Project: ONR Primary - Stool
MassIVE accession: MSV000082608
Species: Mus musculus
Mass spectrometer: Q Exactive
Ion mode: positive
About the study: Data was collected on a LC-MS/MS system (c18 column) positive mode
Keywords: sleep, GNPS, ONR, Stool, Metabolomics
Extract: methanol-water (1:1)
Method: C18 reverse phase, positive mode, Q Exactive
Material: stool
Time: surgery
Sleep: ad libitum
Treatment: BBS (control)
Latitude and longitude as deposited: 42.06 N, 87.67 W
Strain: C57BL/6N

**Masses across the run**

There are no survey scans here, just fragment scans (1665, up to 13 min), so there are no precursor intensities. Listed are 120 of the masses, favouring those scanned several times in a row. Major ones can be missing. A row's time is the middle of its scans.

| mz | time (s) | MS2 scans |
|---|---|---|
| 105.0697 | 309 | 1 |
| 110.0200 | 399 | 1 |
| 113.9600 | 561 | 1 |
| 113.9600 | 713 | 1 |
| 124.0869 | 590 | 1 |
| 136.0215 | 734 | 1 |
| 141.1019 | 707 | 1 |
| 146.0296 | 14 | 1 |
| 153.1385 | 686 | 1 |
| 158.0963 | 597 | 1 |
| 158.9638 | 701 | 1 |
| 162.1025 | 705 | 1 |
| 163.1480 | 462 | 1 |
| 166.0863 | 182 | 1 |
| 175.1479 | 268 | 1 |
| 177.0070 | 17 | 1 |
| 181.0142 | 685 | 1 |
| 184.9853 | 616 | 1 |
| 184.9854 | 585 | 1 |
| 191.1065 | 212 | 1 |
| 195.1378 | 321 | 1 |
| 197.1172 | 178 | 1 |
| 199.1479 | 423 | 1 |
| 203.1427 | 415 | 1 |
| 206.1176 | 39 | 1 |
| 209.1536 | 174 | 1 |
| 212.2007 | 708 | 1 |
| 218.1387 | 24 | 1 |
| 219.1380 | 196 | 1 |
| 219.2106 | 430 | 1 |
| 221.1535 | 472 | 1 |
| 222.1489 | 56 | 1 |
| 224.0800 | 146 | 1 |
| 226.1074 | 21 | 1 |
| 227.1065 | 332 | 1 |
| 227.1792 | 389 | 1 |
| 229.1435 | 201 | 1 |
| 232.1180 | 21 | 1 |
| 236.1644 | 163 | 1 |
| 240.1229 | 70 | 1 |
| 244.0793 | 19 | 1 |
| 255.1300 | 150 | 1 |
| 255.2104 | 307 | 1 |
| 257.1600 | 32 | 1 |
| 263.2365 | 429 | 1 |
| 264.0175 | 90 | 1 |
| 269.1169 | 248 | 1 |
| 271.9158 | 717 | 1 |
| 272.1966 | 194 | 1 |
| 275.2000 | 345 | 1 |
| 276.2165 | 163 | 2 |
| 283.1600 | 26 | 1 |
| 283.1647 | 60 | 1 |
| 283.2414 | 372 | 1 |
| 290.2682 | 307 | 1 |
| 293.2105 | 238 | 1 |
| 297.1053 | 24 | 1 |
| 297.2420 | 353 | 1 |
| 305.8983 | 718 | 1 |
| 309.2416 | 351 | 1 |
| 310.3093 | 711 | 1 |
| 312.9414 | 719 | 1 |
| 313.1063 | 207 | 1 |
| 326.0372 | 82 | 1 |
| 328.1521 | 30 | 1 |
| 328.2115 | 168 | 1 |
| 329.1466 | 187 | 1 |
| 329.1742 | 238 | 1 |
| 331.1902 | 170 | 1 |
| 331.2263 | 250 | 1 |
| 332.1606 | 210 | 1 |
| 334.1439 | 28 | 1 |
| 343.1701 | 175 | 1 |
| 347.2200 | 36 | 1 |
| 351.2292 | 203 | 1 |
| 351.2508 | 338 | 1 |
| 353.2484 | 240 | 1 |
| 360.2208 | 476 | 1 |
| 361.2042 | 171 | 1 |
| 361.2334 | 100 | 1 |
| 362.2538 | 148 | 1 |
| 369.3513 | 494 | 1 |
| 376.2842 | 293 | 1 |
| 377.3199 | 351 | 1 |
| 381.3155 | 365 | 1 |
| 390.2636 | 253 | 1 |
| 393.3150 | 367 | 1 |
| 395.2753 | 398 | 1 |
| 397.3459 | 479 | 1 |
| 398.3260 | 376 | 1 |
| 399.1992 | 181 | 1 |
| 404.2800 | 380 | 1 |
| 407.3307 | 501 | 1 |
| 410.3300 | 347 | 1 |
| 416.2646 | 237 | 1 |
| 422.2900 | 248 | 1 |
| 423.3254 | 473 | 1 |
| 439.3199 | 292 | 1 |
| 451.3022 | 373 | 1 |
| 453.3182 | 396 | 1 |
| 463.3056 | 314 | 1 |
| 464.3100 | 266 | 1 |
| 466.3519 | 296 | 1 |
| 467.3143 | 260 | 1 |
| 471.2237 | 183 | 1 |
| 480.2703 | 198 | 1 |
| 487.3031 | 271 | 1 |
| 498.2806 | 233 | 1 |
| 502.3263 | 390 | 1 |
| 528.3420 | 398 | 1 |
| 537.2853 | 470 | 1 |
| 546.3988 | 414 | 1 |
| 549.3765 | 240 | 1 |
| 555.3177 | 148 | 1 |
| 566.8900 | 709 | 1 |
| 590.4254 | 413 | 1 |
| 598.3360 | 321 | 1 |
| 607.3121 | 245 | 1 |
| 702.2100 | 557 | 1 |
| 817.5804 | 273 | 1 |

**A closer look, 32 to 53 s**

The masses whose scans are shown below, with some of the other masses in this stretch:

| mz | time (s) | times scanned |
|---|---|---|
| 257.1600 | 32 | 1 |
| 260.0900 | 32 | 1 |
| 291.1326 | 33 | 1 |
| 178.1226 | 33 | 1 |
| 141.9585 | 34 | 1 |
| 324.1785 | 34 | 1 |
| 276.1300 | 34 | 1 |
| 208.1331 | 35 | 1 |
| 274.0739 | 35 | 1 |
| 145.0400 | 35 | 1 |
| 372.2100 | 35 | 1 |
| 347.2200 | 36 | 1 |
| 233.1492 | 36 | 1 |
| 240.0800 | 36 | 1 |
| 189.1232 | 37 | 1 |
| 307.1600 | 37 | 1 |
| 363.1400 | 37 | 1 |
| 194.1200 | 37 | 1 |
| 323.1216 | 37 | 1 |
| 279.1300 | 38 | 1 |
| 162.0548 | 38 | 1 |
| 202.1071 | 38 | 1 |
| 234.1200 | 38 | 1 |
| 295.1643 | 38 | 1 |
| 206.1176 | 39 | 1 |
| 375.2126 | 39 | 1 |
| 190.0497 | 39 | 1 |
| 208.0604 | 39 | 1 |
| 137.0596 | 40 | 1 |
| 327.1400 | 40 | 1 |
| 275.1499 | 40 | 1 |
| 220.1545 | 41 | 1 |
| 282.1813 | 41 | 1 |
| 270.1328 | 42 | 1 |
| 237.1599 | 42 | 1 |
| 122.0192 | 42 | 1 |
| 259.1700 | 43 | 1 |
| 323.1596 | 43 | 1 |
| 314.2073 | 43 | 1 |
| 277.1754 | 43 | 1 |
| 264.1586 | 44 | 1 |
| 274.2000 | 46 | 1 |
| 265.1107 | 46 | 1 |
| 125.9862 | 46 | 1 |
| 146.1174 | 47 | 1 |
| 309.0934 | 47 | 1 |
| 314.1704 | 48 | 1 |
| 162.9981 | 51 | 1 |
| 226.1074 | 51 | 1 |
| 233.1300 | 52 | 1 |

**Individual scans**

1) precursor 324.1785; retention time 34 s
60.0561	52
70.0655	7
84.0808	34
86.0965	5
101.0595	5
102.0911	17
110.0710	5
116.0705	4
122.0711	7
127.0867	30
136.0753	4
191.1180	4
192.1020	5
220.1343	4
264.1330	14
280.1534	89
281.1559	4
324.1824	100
Small ions: 136.0753 C8H10NO+, 127.0867 C6H11N2O+, 122.0711 C6H8N3+, 110.0710 C5H8N3+, 102.0911 C5H12NO+, 101.0595 C5H9O2+, 86.0965 C5H12N+, 84.0808 C5H10N+, 70.0655 C4H8N+. Often a marker: 84.0808 (lysine or pipecolate immonium); isomers are possible.

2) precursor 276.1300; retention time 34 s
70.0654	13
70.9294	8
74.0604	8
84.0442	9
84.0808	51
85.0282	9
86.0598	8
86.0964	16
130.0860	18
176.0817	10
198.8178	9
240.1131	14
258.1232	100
Small ions: 130.0860 C6H12NO2+, 86.0964 C5H12N+, 86.0598 C4H8NO+, 85.0282 C4H5O2+, 84.0808 C5H10N+, 84.0442 C4H6NO+, 74.0604 C3H8NO+, 70.0654 C4H8N+. Often a marker: 86.0964 (leucine or isoleucine immonium), 84.0808 (lysine or pipecolate immonium); isomers are possible.

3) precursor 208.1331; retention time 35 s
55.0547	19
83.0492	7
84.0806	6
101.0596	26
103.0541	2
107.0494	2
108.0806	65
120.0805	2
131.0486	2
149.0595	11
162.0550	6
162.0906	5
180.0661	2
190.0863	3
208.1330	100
The ion is C12H18NO2+. Estimated probability 1.00.
Annotated peaks:
  55.0547 C4H7+
  83.0492 C5H7O+
  84.0806 C5H10N+
  101.0596 C5H9O2+
  108.0806 C7H10N+
  149.0595 C9H9O2+
  162.0906 C10H12NO+
  208.1330 precursor

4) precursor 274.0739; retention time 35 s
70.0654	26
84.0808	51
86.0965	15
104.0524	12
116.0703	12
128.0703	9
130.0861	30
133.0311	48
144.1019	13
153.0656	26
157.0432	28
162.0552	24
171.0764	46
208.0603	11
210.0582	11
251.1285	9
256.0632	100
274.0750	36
C11H16NO5S+; most likely C11H15NO5S as [M+H]+. No structure assigned. Estimated probability 0.93. Likely class: Carboxylic acids and derivatives.
Structure candidates for C11H15NO5S [M+H]+, most likely first:
  CSCCC(NC(=O)c1ccc(CO)o1)C(=O)O (in silico), p=0.16
  not listed, p=0.84
Annotated peaks:
  70.0654 C4H8N+
  84.0808 C5H10N+
  86.0965 C5H12N+
  104.0524 C4H10NS+
  116.0703 C5H10NO2+
  128.0703 C6H10NO2+
  130.0861 C6H12NO2+
  133.0311 C5H9O2S+
  144.1019 C7H14NO2+
  162.0552 C9H8NO2+
  208.0603 C10H10NO4+
  210.0582 C10H12NO2S+
  256.0632 C11H14NO4S+
  274.0750 precursor

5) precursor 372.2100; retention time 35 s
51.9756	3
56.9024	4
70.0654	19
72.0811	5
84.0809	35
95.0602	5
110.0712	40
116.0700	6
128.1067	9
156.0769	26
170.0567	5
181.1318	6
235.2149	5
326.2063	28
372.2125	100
Small ions: 156.0769 C6H10N3O2+, 128.1067 C7H14NO+, 116.0700 C5H10NO2+, 110.0712 C5H8N3+, 95.0602 C5H7N2+, 84.0809 C5H10N+, 72.0811 C4H10N+, 70.0654 C4H8N+. Often a marker: 110.0712 (histidine immonium), 84.0809 (lysine or pipecolate immonium), 70.0654 (proline immonium); isomers are possible.

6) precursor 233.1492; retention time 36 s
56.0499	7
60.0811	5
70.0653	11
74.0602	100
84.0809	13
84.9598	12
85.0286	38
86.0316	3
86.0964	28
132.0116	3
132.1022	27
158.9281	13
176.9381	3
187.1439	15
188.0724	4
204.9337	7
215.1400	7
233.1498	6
C10H21N2O4+; most likely C10H20N2O4 as [M+H]+. No structure assigned. Estimated probability 0.96. Likely class: Carboxylic acids and derivatives.
Annotated peaks:
  56.0499 C3H6N+
  60.0811 C3H10N+
  70.0653 C4H8N+
  74.0602 C3H8NO+
  84.0809 C5H10N+
  85.0286 C4H5O2+
  86.0964 C5H12N+
  132.1022 C6H14NO2+
  187.1439 C9H19N2O2+
  233.1498 precursor

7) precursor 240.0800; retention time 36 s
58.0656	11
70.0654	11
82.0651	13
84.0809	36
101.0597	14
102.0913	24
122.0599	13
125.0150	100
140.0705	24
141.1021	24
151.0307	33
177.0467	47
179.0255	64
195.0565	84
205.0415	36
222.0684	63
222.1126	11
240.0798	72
Reads as calcium adduct ion (CaC12H17ONa+). Estimated probability 0.58.

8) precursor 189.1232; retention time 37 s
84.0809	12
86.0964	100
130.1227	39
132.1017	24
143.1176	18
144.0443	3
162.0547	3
C8H17N2O3+; most likely C8H16N2O3 as [M+H]+. No structure assigned. Estimated probability 0.93. Likely class: Carboxylic acids and derivatives.
Structure candidates for C8H16N2O3 [M+H]+, most likely first:
  Gly-Ile, CCC(C)C(NC(=O)CN)C(=O)O, p=0.15
  Gly-Leu, CC(C)CC(NC(=O)CN)C(=O)O, p=0.12
  not listed, p=0.73
Annotated peaks:
  84.0809 C5H10N+
  86.0964 C5H12N+
  130.1227 C7H16NO+
  132.1017 C6H14NO2+
  143.1176 C7H15N2O+

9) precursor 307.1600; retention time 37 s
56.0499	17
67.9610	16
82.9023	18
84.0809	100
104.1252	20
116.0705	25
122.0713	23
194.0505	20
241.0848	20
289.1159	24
Small ions: 122.0713 C6H8N3+, 116.0705 C5H10NO2+, 84.0809 C5H10N+, 56.0499 C3H6N+. Often a marker: 84.0809 (lysine or pipecolate immonium); isomers are possible.

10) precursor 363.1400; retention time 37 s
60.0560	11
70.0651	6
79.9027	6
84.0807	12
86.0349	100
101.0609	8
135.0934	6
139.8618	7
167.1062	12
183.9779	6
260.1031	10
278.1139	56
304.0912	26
Small ions: 84.0807 C5H10N+, 70.0651 C4H8N+.

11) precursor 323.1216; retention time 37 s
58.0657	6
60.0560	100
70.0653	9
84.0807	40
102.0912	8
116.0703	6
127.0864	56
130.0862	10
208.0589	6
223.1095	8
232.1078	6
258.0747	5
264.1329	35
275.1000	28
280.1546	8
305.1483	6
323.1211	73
Small ions: 130.0862 C6H12NO2+, 127.0864 C6H11N2O+, 116.0703 C5H10NO2+, 102.0912 C5H12NO+, 84.0807 C5H10N+, 70.0653 C4H8N+, 58.0657 C3H8N+. Often a marker: 84.0807 (lysine or pipecolate immonium); isomers are possible.

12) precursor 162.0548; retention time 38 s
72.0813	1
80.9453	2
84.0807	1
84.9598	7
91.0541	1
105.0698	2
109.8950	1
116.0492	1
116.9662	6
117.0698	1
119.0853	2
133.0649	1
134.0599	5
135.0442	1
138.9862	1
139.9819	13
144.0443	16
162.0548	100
The ion is C9H8NO2+. Possibly formed in the source.

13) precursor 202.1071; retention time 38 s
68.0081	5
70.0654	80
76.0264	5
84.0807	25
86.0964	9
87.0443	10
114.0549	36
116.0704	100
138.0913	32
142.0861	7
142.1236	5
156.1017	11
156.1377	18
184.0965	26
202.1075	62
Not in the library, but it fragments like 3-hydroxypentanoyl proline (CCC(O)CC(=O)N1CCCC1C(=O)O) offset by -14.0157 = -CH2. That gives C9H15NO4 ([M+H]+). Likely change: one CH2 fewer (demethylated form or lower homolog). The scaffold is a hypothesis.
Annotated peaks:
  70.0654 C4H8N+
  87.0443 C4H7O2+
  114.0549 C5H8NO2+
  116.0704 C5H10NO2+
  138.0913 C8H12NO+
  142.0861 C7H12NO2+
  156.1017 C8H14NO2+
  184.0965 C9H14NO3+
  202.1075 precursor

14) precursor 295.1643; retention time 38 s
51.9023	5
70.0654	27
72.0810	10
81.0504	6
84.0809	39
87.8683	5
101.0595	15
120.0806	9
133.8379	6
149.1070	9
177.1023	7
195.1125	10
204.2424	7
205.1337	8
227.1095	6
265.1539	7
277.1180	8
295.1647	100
Tentative composition C15H23N2O4+. A better scan would help confirm this. Estimated probability 0.90.
Annotated peaks:
  70.0654 C4H8N+
  72.0810 C4H10N+
  84.0809 C5H10N+
  101.0595 C5H9O2+
  120.0806 C8H10N+
  149.1070 C9H13N2+
  177.1023 C10H13N2O+
  195.1125 C10H15N2O2+
  205.1337 C12H17N2O+
  265.1539 C14H21N2O3+
  295.1647 precursor

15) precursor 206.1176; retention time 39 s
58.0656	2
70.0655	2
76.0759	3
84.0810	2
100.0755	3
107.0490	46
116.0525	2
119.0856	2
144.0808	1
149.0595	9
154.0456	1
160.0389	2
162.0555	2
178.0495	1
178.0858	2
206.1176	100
The ion is C12H16NO2+. Estimated probability 0.99.
Annotated peaks:
  58.0656 C3H8N+
  76.0759 C3H10NO+
  84.0810 C5H10N+
  100.0755 C5H10NO+
  107.0490 C7H7O+
  149.0595 C9H9O2+
  206.1176 precursor

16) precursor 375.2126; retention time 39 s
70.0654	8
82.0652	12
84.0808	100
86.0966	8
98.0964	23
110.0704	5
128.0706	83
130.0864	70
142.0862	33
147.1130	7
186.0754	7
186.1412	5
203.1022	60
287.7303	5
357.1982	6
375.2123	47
Best formula C17H30N2O7 as [M+H]+; not identified further.
Annotated peaks:
  70.0654 C4H8N+
  82.0652 C5H8N+
  84.0808 C5H10N+
  86.0966 C5H12N+
  98.0964 C6H12N+
  128.0706 C6H10NO2+
  130.0864 C6H12NO2+
  142.0862 C7H12NO2+
  147.1130 C6H15N2O2+
  186.0754 C8H12NO4+
  203.1022 C8H15N2O4+
  375.2123 precursor

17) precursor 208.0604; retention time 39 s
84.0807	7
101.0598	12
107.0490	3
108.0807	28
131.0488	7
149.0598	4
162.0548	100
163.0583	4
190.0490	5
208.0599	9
C10H10NO4+; most likely C10H9NO4 as [M+H]+. No structure assigned. Estimated probability 0.92.
Annotated peaks:
  108.0807 C7H10N+
  131.0488 C9H7O+
  162.0548 C9H8NO2+
  190.0490 C10H8NO3+
  208.0599 precursor

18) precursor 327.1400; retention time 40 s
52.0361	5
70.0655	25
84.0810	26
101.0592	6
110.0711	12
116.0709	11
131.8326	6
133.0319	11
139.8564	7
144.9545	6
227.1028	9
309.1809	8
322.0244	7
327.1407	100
Small ions: 116.0709 C5H10NO2+, 110.0711 C5H8N3+, 84.0810 C5H10N+, 70.0655 C4H8N+. Often a marker: 110.0711 (histidine immonium), 84.0810 (lysine or pipecolate immonium), 70.0655 (proline immonium); isomers are possible.

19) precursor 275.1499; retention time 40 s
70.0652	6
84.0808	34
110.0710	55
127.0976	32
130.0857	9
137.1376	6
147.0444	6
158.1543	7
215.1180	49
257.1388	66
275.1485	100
The ion is C14H19N4O2+. Estimated probability 0.97.
Annotated peaks:
  70.0652 C4H8N+
  84.0808 C5H10N+
  110.0710 C5H8N3+
  127.0976 C5H11N4+
  130.0857 C6H12NO2+
  147.0444 C9H7O2+
  215.1180 C13H15N2O+
  257.1388 C14H17N4O+
  275.1485 precursor

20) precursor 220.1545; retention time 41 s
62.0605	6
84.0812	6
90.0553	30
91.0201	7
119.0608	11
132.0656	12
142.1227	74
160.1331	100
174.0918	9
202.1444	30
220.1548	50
C10H22NO4+; most likely C10H21NO4 as [M+H]+. No structure assigned. Estimated probability 0.95.
Annotated peaks:
  62.0605 C2H8NO+
  84.0812 C5H10N+
  90.0553 C3H8NO2+
  132.0656 C5H10NO3+
  142.1227 C8H16NO+
  160.1331 C8H18NO2+
  202.1444 C10H20NO3+
  220.1548 precursor

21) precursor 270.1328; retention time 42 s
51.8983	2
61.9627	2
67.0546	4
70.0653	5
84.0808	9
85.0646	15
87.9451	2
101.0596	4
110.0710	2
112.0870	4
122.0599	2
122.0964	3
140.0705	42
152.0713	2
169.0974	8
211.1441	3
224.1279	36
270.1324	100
Tentative composition C13H20NO5+. Estimated probability 0.82.
Annotated peaks:
  67.0546 C5H7+
  70.0653 C4H8N+
  84.0808 C5H10N+
  85.0646 C5H9O+
  101.0596 C5H9O2+
  122.0599 C7H8NO+
  122.0964 C8H12N+
  140.0705 C7H10NO2+
  152.0713 C8H10NO2+
  224.1279 C12H18NO3+
  270.1324 precursor

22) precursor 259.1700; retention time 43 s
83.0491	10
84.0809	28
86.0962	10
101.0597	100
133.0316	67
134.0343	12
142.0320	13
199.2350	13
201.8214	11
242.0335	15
Small ions: 101.0597 C5H9O2+, 86.0962 C5H12N+, 84.0809 C5H10N+, 83.0491 C5H7O+. Often a marker: 84.0809 (lysine or pipecolate immonium); isomers are possible.

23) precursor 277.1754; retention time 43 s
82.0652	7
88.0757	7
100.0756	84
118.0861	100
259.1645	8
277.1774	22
C12H25N2O5+; most likely C12H24N2O5 as [M+H]+. No structure assigned. Estimated probability 1.00. Likely class: Carboxylic acids and derivatives.
Annotated peaks:
  82.0652 C5H8N+
  88.0757 C4H10NO+
  100.0756 C5H10NO+
  118.0861 C5H12NO2+
  259.1645 C12H23N2O4+
  277.1774 precursor

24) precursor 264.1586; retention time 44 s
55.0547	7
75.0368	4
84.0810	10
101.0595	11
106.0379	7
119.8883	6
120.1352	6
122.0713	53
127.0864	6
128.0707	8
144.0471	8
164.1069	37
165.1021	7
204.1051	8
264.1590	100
Tentative composition C15H22NO3+.

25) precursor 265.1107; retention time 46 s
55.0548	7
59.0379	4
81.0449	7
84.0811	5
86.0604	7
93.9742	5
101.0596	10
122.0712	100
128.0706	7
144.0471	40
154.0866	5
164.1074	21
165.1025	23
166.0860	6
The ion is C12H17N4OS+. Estimated probability 0.99. Likely class: Diazines.
Annotated peaks:
  55.0548 C4H7+
  81.0449 C4H5N2+
  84.0811 C5H10N+
  86.0604 C4H8NO+
  93.9742 C4NS+
  122.0712 C6H8N3+
  144.0471 C6H10NOS+
  164.1074 C10H14NO+
  165.1025 C9H13N2O+

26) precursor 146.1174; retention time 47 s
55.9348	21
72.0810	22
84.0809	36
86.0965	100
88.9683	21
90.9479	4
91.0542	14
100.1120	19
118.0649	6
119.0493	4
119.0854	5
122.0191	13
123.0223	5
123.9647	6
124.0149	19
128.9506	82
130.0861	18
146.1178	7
The ion is C7H16NO2+. Estimated probability 1.00. Likely class: Carboxylic acids and derivatives.
Annotated peaks:
  72.0810 C4H10N+
  84.0809 C5H10N+
  86.0965 C5H12N+
  100.1120 C6H14N+
  130.0861 C6H12NO2+
  146.1178 precursor

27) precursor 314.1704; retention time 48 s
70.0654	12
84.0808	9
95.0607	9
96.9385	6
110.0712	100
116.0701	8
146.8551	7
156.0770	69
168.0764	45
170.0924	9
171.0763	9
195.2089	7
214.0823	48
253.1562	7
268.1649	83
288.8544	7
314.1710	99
C14H24N3O5+; most likely C14H23N3O5 as [M+H]+. No structure assigned. Estimated probability 0.83. Likely class: Carboxylic acids and derivatives.
Annotated peaks:
  70.0654 C4H8N+
  84.0808 C5H10N+
  95.0607 C5H7N2+
  110.0712 C5H8N3+
  116.0701 C5H10NO2+
  156.0770 C6H10N3O2+
  168.0764 C7H10N3O2+
  170.0924 C7H12N3O2+
  171.0763 C7H11N2O3+
  214.0823 C8H12N3O4+
  268.1649 C13H22N3O3+
  314.1710 precursor

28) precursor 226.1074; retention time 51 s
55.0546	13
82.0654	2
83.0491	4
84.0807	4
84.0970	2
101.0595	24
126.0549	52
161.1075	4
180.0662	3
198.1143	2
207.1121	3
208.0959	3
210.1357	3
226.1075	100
C11H16NO4+; most likely C11H15NO4 as [M+H]+. No structure assigned. Estimated probability 0.93.
Structure candidates for C11H15NO4 [M+H]+, most likely first:
  5-(3-hydroxy-2-methyl-4-oxo-1-pyridinyl)pentanoic acid, Cc1c(O)c(=O)ccn1CCCCC(=O)O, p=0.17
  Cc1cc(O)cc(=O)n1CCCCC(=O)O (in silico), p=0.06
  not listed, p=0.77
Annotated peaks:
  55.0546 C4H7+
  82.0654 C5H8N+
  83.0491 C5H7O+
  84.0807 C5H10N+
  101.0595 C5H9O2+
  126.0549 C6H8NO2+
  180.0662 C9H10NO3+
  208.0959 C11H14NO3+
  226.1075 precursor

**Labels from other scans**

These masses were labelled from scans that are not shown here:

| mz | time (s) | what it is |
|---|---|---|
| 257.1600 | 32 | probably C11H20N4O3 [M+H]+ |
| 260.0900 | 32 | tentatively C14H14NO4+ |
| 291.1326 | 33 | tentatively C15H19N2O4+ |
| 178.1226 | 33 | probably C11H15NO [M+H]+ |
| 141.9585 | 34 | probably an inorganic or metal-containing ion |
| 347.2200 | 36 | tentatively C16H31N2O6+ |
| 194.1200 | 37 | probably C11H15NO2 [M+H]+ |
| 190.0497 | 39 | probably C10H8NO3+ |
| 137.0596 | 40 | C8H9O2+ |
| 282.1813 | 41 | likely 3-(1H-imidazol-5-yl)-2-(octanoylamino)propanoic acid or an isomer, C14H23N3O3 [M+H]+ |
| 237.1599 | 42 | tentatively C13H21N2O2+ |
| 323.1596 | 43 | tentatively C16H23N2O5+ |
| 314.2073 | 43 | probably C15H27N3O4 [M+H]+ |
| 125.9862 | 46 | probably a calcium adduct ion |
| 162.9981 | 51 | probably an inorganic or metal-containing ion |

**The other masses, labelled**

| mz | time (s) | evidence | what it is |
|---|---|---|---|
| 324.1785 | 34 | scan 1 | unknown |
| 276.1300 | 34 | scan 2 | unknown |
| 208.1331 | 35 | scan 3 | C12H18NO2+ |
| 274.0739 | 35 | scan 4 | probably C11H15NO5S [M+H]+ |
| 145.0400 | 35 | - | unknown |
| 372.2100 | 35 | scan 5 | unknown |
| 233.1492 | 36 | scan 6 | probably C10H20N2O4 [M+H]+ |
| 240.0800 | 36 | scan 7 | probably a calcium adduct ion |
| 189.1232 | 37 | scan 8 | probably C8H16N2O3 [M+H]+ |
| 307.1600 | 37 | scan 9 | unknown |
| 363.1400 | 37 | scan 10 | unknown |
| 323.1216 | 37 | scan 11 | unknown |
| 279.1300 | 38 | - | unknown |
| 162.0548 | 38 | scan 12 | probably C9H8NO2+ |
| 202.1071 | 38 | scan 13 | probably C9H15NO4 [M+H]+ |
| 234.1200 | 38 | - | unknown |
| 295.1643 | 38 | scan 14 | tentatively C15H23N2O4+ |
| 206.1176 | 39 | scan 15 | C12H16NO2+ |
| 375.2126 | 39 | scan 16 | probably C17H30N2O7 [M+H]+ |
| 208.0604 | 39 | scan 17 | probably C10H9NO4 [M+H]+ |
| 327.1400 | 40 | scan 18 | unknown |
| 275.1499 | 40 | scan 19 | C14H19N4O2+ |
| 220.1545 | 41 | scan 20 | probably C10H21NO4 [M+H]+ |
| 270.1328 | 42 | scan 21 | tentatively C13H20NO5+ |
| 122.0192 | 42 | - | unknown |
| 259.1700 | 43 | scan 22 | unknown |
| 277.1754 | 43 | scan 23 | probably C12H24N2O5 [M+H]+ |
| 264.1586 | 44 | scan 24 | tentatively C15H22NO3+ |
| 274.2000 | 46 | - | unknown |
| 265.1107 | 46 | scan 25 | C12H17N4OS+ |
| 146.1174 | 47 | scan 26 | C7H16NO2+ |
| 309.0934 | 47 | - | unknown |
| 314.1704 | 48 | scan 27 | probably C14H23N3O5 [M+H]+ |
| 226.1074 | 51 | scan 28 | probably C11H15NO4 [M+H]+ |
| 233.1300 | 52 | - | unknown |